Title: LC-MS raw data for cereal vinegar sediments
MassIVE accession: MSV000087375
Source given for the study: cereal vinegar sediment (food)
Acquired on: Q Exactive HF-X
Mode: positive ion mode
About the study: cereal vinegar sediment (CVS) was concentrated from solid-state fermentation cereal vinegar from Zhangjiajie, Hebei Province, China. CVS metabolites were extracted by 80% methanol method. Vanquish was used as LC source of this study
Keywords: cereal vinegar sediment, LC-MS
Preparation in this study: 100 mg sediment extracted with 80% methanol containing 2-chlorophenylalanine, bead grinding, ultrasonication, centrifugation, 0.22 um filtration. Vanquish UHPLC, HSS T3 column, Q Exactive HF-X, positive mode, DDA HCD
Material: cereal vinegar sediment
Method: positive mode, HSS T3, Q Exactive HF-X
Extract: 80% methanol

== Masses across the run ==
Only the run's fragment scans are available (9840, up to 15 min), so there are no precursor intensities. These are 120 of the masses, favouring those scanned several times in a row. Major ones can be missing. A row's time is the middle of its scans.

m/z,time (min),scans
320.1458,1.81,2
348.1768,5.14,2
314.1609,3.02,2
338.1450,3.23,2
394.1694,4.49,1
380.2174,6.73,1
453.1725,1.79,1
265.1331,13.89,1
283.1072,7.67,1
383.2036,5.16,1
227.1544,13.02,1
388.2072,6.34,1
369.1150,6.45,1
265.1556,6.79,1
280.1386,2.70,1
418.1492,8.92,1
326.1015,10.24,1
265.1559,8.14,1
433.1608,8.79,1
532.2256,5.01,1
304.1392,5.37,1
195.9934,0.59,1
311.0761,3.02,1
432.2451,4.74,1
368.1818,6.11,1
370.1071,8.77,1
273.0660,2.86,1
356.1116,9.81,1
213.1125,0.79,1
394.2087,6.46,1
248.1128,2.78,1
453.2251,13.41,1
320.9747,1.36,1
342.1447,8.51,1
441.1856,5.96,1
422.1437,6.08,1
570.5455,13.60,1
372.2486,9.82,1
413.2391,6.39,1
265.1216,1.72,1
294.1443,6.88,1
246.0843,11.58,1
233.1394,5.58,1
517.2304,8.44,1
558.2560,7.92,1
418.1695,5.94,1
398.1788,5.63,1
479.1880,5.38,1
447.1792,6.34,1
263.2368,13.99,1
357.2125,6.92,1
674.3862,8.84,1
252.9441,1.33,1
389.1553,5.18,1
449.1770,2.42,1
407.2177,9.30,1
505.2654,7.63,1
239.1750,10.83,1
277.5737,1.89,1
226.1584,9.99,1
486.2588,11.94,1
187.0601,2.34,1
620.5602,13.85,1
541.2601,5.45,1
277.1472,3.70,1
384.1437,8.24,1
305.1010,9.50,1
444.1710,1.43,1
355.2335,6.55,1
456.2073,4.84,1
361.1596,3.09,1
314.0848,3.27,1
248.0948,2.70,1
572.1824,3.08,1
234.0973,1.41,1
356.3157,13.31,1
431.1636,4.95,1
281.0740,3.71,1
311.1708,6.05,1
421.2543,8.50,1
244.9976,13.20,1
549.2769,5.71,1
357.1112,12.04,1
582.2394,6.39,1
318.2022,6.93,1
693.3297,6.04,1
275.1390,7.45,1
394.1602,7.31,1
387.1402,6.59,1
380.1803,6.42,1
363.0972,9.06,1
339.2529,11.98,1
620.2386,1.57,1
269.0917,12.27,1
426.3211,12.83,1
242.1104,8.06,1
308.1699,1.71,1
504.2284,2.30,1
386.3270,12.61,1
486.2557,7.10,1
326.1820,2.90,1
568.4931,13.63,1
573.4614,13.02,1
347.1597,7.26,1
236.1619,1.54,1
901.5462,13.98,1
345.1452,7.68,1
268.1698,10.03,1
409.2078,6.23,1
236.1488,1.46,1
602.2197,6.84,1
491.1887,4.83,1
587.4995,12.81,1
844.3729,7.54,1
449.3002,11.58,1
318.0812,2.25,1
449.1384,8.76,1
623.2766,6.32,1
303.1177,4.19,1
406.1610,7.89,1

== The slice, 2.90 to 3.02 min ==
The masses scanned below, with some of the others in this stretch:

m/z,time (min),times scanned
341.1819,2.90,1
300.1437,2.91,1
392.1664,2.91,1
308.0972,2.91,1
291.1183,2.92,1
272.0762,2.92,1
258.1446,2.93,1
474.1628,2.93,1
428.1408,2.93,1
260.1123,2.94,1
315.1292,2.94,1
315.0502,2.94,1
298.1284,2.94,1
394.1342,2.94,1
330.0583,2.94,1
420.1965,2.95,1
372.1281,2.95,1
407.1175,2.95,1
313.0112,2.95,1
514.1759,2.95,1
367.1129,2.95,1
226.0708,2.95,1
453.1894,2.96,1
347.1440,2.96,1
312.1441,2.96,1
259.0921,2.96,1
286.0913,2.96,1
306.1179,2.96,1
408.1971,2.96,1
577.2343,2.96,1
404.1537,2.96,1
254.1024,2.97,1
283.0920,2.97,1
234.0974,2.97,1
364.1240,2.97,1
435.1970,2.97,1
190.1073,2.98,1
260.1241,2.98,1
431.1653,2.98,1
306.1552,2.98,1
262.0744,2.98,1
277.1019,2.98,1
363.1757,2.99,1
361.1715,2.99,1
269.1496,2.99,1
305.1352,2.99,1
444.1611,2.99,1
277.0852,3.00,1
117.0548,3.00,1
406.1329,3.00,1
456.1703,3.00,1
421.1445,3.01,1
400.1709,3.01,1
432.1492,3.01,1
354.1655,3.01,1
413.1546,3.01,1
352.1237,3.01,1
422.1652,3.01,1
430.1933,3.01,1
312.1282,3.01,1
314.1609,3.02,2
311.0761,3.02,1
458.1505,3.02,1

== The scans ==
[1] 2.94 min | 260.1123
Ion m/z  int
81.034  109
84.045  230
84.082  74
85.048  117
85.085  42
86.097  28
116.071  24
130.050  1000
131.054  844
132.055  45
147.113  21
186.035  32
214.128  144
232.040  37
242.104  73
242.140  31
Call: C11H18NO6+; most likely C11H17NO6 as [M+H]+. No structure assigned.
Assigned peaks: 81.034 C5H5O+ | 84.045 C4H6NO+ | 84.082 C5H10N+ | 130.050 C5H8NO3+ | 242.104 C11H16NO5+ loss of H2O

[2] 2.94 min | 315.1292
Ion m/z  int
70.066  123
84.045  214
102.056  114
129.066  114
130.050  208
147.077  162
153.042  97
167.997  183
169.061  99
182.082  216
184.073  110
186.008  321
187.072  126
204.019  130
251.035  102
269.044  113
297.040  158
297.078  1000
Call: By mass alone: 169.061 C7H9N2O3+, 147.077 C5H11N2O3+, 130.050 C5H8NO3+, 129.066 C5H9N2O2+, 102.056 C4H8NO2+, 84.045 C4H6NO+, 70.066 C4H8N+. Formula: undetermined. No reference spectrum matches.

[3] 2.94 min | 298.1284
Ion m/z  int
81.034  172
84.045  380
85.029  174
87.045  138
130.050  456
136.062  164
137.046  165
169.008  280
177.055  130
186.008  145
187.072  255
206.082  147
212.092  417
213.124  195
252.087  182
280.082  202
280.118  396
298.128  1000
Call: Ion formula C14H20NO6+; adduct and structure open.
Assigned peaks: 81.034 C5H5O+ | 84.045 C4H6NO+ | 85.029 C4H5O2+ | 87.045 C4H7O2+ | 130.050 C5H8NO3+ | 136.062 C4H10NO4+ | 177.055 C10H9O3+ | 206.082 C11H12NO3+ loss of C3H8O3 | 212.092 C10H14NO4+ loss of C4H6O2 | 280.118 C14H18NO5+ loss of H2O | 298.128 C14H20NO6+ (precursor)

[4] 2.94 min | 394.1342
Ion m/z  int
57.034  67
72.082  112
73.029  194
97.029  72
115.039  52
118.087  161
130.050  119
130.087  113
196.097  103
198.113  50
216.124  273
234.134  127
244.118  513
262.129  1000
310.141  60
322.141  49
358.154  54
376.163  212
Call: Formula only (level 4): ion C15H24NO11+; adduct uncertain.
Assigned peaks: 57.034 C3H5O+ | 73.029 C3H5O2+ | 97.029 C5H5O2+ | 115.039 C5H7O3+ | 196.097 C10H14NO3+ | 198.113 C10H16NO3+ | 216.124 C10H18NO4+ | 234.134 C10H20NO5+ | 244.118 C11H18NO5+ | 262.129 C11H20NO6+

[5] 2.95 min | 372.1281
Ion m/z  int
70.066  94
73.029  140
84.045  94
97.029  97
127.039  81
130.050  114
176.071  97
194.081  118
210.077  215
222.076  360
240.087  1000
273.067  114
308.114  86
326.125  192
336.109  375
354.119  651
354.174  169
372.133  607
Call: C16H22NO9+; most likely C16H21NO9 as [M+H]+. No structure assigned.
Assigned peaks: 70.066 C4H8N+ | 73.029 C3H5O2+ | 84.045 C4H6NO+ | 97.029 C5H5O2+ | 127.039 C6H7O3+ | 130.050 C5H8NO3+ | 176.071 C10H10NO2+ | 194.081 C10H12NO3+ | 210.077 C10H12NO4+ | 222.076 C11H12NO4+ | 240.087 C11H14NO5+ | 308.114 C15H18NO6+ loss of CH2O2 + H2O | 326.125 C15H20NO7+ loss of CH2O2 | 336.109 C16H18NO7+ loss of 2 H2O | 354.119 C16H20NO8+ loss of H2O | 372.133 C16H22NO9+ (precursor)

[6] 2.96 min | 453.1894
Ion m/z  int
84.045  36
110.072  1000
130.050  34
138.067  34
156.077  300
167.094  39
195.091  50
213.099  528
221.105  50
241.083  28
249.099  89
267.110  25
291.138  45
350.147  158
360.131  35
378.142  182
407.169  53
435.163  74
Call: By mass alone: 156.077 C6H10N3O2+, 110.072 C5H8N3+. Formula: undetermined. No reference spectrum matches.

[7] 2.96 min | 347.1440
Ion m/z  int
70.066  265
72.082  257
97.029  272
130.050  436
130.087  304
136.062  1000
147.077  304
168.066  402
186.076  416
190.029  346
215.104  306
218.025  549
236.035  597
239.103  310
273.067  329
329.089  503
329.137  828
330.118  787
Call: Losses from the precursor: NH3 to 330.118. By mass alone: 147.077 C5H11N2O3+, 136.062 C5H6N5+, 130.087 C6H12NO2+, 130.050 C5H8NO3+, 97.029 C5H5O2+. Formula: undetermined. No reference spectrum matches.

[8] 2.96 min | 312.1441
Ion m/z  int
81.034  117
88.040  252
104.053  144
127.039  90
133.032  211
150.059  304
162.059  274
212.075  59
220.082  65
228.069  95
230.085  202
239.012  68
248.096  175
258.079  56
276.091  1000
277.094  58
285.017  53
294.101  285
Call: By mass alone: 127.039 C6H7O3+, 88.040 C3H6NO2+, 81.034 C5H5O+. Formula: undetermined. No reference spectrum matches.

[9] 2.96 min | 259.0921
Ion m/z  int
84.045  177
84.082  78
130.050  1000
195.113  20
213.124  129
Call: Ion formula C10H15N2O6+; adduct and structure open.
Assigned peaks: 84.045 C4H6NO+ | 84.082 C5H10N+ | 130.050 C5H8NO3+

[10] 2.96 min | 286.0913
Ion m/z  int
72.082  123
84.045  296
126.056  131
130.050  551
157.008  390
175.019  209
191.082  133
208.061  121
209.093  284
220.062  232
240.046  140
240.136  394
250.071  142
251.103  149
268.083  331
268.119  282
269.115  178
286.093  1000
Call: Losses from the precursor: H2O to 268.083, 2 H2O to 250.071. By mass alone: 130.050 C5H8NO3+, 126.056 C6H8NO2+, 84.045 C4H6NO+. Formula: undetermined. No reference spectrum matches.

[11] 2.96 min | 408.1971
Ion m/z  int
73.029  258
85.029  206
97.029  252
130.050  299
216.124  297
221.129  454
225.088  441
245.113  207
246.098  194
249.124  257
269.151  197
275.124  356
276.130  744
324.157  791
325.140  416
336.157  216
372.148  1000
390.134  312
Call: By mass alone: 130.050 C5H8NO3+, 97.029 C5H5O2+, 85.029 C4H5O2+, 73.029 C3H5O2+. Formula: undetermined. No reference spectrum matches.

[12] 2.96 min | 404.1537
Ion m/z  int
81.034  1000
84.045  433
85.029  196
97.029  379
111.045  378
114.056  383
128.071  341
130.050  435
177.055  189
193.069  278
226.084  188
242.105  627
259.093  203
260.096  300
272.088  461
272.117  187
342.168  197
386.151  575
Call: By mass alone: 130.050 C5H8NO3+, 128.071 C6H10NO2+, 114.056 C5H8NO2+, 111.045 C6H7O2+, 97.029 C5H5O2+, 85.029 C4H5O2+, 84.045 C4H6NO+, 81.034 C5H5O+. Formula: undetermined. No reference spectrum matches.

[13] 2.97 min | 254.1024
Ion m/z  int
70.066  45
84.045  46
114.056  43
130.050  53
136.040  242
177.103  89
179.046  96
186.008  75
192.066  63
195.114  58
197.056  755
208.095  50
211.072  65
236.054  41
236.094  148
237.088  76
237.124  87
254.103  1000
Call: Best ion formula, uncertain: C12H16NO5+. A better scan would help confirm this.

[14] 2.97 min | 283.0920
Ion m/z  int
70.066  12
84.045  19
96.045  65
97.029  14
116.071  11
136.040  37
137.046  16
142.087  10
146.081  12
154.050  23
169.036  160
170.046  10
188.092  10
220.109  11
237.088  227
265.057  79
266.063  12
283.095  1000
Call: C12H15N2O6+; most likely C12H14N2O6 as [M+H]+. No structure assigned. Likely class: Carboxylic acids and derivatives.
Assigned peaks: 70.066 C4H8N+ | 84.045 C4H6NO+ | 96.045 C5H6NO+ | 97.029 C5H5O2+ | 116.071 C5H10NO2+ | 136.040 C7H6NO2+ | 142.087 C7H12NO2+ | 146.081 C6H12NO3+ | 154.050 C7H8NO3+ | 170.046 C7H8NO4+ | 237.088 C11H13N2O4+ loss of CH2O2 | 283.095 C12H15N2O6+ (precursor)

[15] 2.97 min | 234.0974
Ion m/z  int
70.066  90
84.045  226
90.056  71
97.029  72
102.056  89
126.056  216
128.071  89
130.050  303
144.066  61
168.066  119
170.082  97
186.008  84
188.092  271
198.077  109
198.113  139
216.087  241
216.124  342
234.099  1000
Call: Ion formula C9H16NO6+; adduct and structure open.
Assigned peaks: 70.066 C4H8N+ | 84.045 C4H6NO+ | 90.056 C3H8NO2+ | 97.029 C5H5O2+ | 102.056 C4H8NO2+ | 126.056 C6H8NO2+ | 128.071 C6H10NO2+ | 130.050 C5H8NO3+ | 144.066 C6H10NO3+ loss of C3H6O3 | 168.066 C8H10NO3+ | 170.082 C8H12NO3+ loss of CH2O2 + H2O | 188.092 C8H14NO4+ loss of CH2O2 | 198.077 C9H12NO4+ loss of 2 H2O | 216.087 C9H14NO5+ loss of H2O | 234.099 C9H16NO6+ (precursor)

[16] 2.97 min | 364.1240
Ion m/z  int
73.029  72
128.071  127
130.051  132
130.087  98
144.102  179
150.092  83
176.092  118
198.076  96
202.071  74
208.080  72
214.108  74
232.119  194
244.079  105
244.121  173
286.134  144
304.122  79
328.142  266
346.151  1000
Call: Best ion formula, uncertain: C14H22NO10+. A better scan would help confirm this.

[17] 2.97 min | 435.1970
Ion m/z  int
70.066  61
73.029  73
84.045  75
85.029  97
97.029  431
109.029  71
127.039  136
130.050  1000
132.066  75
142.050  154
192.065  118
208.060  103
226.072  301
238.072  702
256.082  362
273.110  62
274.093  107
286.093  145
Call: By mass alone: 142.050 C6H8NO3+, 132.066 C5H10NO3+, 130.050 C5H8NO3+, 127.039 C6H7O3+, 109.029 C6H5O2+, 97.029 C5H5O2+, 85.029 C4H5O2+, 84.045 C4H6NO+, 73.029 C3H5O2+, 70.066 C4H8N+. Formula: undetermined. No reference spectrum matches.

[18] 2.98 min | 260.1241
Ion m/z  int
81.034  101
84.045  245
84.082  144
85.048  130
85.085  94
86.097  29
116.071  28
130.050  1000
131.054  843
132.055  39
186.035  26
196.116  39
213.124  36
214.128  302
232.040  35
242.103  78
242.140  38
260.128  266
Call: Best ion formula, uncertain: C10H18N3O5+. The call may need more than this one scan.
Assigned peaks: 81.034 C5H5O+ | 84.045 C4H6NO+ | 84.082 C5H10N+ | 130.050 C5H8NO3+ | 260.128 C10H18N3O5+ (precursor)

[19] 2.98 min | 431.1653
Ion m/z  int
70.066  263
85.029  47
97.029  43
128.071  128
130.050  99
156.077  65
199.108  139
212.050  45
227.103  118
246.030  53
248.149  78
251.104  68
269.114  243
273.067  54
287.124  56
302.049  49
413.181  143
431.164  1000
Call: Losses from the precursor: C6H10O5 to 269.114, C6H12O6 to 251.104. By mass alone: 156.077 C6H10N3O2+, 130.050 C5H8NO3+, 128.071 C6H10NO2+, 97.029 C5H5O2+, 85.029 C4H5O2+, 70.066 C4H8N+. Formula: undetermined. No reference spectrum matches.

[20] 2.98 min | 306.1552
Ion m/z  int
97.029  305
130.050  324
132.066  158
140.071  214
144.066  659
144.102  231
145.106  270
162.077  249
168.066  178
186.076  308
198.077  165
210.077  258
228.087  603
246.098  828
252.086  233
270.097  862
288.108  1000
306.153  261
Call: Best ion formula, uncertain: C13H24NO7+. A better scan would help confirm this.
Assigned peaks: 97.029 C5H5O2+ | 130.050 C5H8NO3+ | 132.066 C5H10NO3+ | 140.071 C7H10NO2+ | 144.066 C6H10NO3+ | 144.102 C7H14NO2+ | 162.077 C6H12NO4+ | 168.066 C8H10NO3+ | 186.076 C8H12NO4+ | 210.077 C10H12NO4+ | 246.098 C10H16NO6+ loss of C3H8O | 306.153 C13H24NO7+ (precursor)

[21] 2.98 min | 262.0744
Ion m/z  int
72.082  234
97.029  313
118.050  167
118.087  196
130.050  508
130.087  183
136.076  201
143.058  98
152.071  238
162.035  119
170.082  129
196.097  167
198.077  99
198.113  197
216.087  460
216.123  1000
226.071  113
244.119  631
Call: By mass alone: 170.082 C8H12NO3+, 152.071 C8H10NO2+, 136.076 C8H10NO+, 130.087 C6H12NO2+, 130.050 C5H8NO3+, 118.087 C5H12NO2+, 118.050 C4H8NO3+, 97.029 C5H5O2+, 72.082 C4H10N+. Formula: undetermined. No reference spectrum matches.

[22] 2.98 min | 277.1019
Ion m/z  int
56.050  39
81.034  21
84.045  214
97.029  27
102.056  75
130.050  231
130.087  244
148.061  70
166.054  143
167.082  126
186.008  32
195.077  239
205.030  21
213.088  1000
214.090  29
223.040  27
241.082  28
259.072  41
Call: Tentatively .gamma.-Glutamyl-L-glutamic Acid, NC(CCC(=O)NC(CCC(=O)O)C(=O)O)C(=O)O or a related isomer (C10H16N2O7, [M+H]+).
Assigned peaks: 84.045 C4H6NO+ | 102.056 C4H8NO2+ | 130.050 C5H8NO3+ | 130.087 C6H12NO2+ | 148.061 C5H10NO4+ | 167.082 C8H11N2O2+ | 195.077 C9H11N2O3+ | 213.088 C9H13N2O4+ loss of CH2O2 + H2O

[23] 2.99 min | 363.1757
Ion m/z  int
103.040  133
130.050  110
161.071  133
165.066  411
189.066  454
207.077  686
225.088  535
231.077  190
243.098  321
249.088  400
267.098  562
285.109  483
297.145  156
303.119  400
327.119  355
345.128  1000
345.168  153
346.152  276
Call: Best ion formula, uncertain: C15H27N2O8+. This ion alone may not settle the call.
Assigned peaks: 103.040 C4H7O3+ | 130.050 C5H8NO3+ | 161.071 C9H9N2O+ | 165.066 C8H9N2O2+ | 189.066 C10H9N2O2+ | 231.077 C12H11N2O3+ | 243.098 C10H15N2O5+ | 249.088 C12H13N2O4+ | 267.098 C12H15N2O5+ | 285.109 C12H17N2O6+ | 303.119 C12H19N2O7+ loss of C3H8O | 345.168 C15H25N2O7+ loss of H2O | 346.152 C15H24NO8+ loss of NH3

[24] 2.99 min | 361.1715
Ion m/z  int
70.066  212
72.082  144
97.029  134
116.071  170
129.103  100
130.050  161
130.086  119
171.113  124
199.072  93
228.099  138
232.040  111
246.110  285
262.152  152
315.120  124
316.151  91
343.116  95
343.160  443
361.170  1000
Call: Losses from the precursor: CH3NO to 316.151. By mass alone: 171.113 C8H15N2O2+, 130.086 C6H12NO2+, 130.050 C5H8NO3+, 129.103 C6H13N2O+, 116.071 C5H10NO2+, 97.029 C5H5O2+, 72.082 C4H10N+, 70.066 C4H8N+. Formula: undetermined. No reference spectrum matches.

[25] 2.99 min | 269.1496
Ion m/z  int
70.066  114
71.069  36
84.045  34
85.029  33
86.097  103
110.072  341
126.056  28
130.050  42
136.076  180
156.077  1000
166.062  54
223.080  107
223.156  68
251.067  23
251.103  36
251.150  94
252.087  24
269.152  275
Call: By mass alone: 136.076 C8H10NO+, 110.072 C5H8N3+, 86.097 C5H12N+, 70.066 C4H8N+. Formula: undetermined. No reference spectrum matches.

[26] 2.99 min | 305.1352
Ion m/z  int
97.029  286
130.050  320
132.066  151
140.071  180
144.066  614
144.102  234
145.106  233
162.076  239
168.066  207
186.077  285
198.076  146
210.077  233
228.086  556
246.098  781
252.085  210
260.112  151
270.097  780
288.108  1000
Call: By mass alone: 168.066 C8H10NO3+, 144.102 C7H14NO2+, 144.066 C6H10NO3+, 140.071 C7H10NO2+, 132.066 C5H10NO3+, 130.050 C5H8NO3+, 97.029 C5H5O2+. Formula: undetermined. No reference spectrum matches.

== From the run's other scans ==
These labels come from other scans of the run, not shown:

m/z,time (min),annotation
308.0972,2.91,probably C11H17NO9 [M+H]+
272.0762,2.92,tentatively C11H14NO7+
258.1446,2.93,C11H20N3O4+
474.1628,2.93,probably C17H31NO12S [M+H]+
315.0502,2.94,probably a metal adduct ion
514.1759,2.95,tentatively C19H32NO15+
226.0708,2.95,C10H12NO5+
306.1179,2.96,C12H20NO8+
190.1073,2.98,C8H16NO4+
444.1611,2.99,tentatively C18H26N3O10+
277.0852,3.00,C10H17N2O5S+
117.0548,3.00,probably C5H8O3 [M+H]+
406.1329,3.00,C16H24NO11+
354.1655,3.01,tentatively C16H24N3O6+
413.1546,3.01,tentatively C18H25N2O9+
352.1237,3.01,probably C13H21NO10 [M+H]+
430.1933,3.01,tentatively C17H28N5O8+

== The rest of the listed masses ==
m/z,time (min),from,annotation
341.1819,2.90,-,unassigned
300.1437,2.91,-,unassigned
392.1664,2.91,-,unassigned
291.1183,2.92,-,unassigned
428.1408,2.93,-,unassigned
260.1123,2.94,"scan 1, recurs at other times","probably C11H17NO6 [M+H]+ (perhaps background, or a peak's tail)"
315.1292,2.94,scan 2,unassigned
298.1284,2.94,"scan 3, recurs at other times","C14H20NO6+ (perhaps background, or a peak's tail)"
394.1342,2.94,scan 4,C15H24NO11+
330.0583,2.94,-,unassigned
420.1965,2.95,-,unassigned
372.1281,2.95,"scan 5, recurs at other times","probably C16H21NO9 [M+H]+ (perhaps background, or a peak's tail)"
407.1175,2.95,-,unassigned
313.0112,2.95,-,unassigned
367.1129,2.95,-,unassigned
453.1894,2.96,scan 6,unassigned
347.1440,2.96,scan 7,unassigned
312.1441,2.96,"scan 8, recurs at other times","unassigned (perhaps background, or a peak's tail)"
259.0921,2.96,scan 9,C10H15N2O6+
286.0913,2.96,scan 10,unassigned
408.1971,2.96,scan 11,unassigned
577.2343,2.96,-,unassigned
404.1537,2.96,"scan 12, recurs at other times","unassigned (perhaps background, or a peak's tail)"
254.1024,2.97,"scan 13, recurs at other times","tentatively C12H16NO5+ (perhaps background, or a peak's tail)"
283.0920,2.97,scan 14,probably C12H14N2O6 [M+H]+
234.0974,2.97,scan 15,C9H16NO6+
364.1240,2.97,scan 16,tentatively C14H22NO10+
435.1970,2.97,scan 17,unassigned
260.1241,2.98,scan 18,tentatively C10H18N3O5+
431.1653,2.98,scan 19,unassigned
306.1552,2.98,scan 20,tentatively C13H24NO7+
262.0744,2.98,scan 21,unassigned
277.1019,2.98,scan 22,"tentatively .gamma.-Glutamyl-L-glutamic Acid or an isomer, C10H16N2O7 [M+H]+"
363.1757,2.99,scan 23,tentatively C15H27N2O8+
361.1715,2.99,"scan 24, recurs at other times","unassigned (perhaps background, or a peak's tail)"
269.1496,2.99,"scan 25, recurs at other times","unassigned (perhaps background, or a peak's tail)"
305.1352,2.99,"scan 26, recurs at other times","unassigned (perhaps background, or a peak's tail)"
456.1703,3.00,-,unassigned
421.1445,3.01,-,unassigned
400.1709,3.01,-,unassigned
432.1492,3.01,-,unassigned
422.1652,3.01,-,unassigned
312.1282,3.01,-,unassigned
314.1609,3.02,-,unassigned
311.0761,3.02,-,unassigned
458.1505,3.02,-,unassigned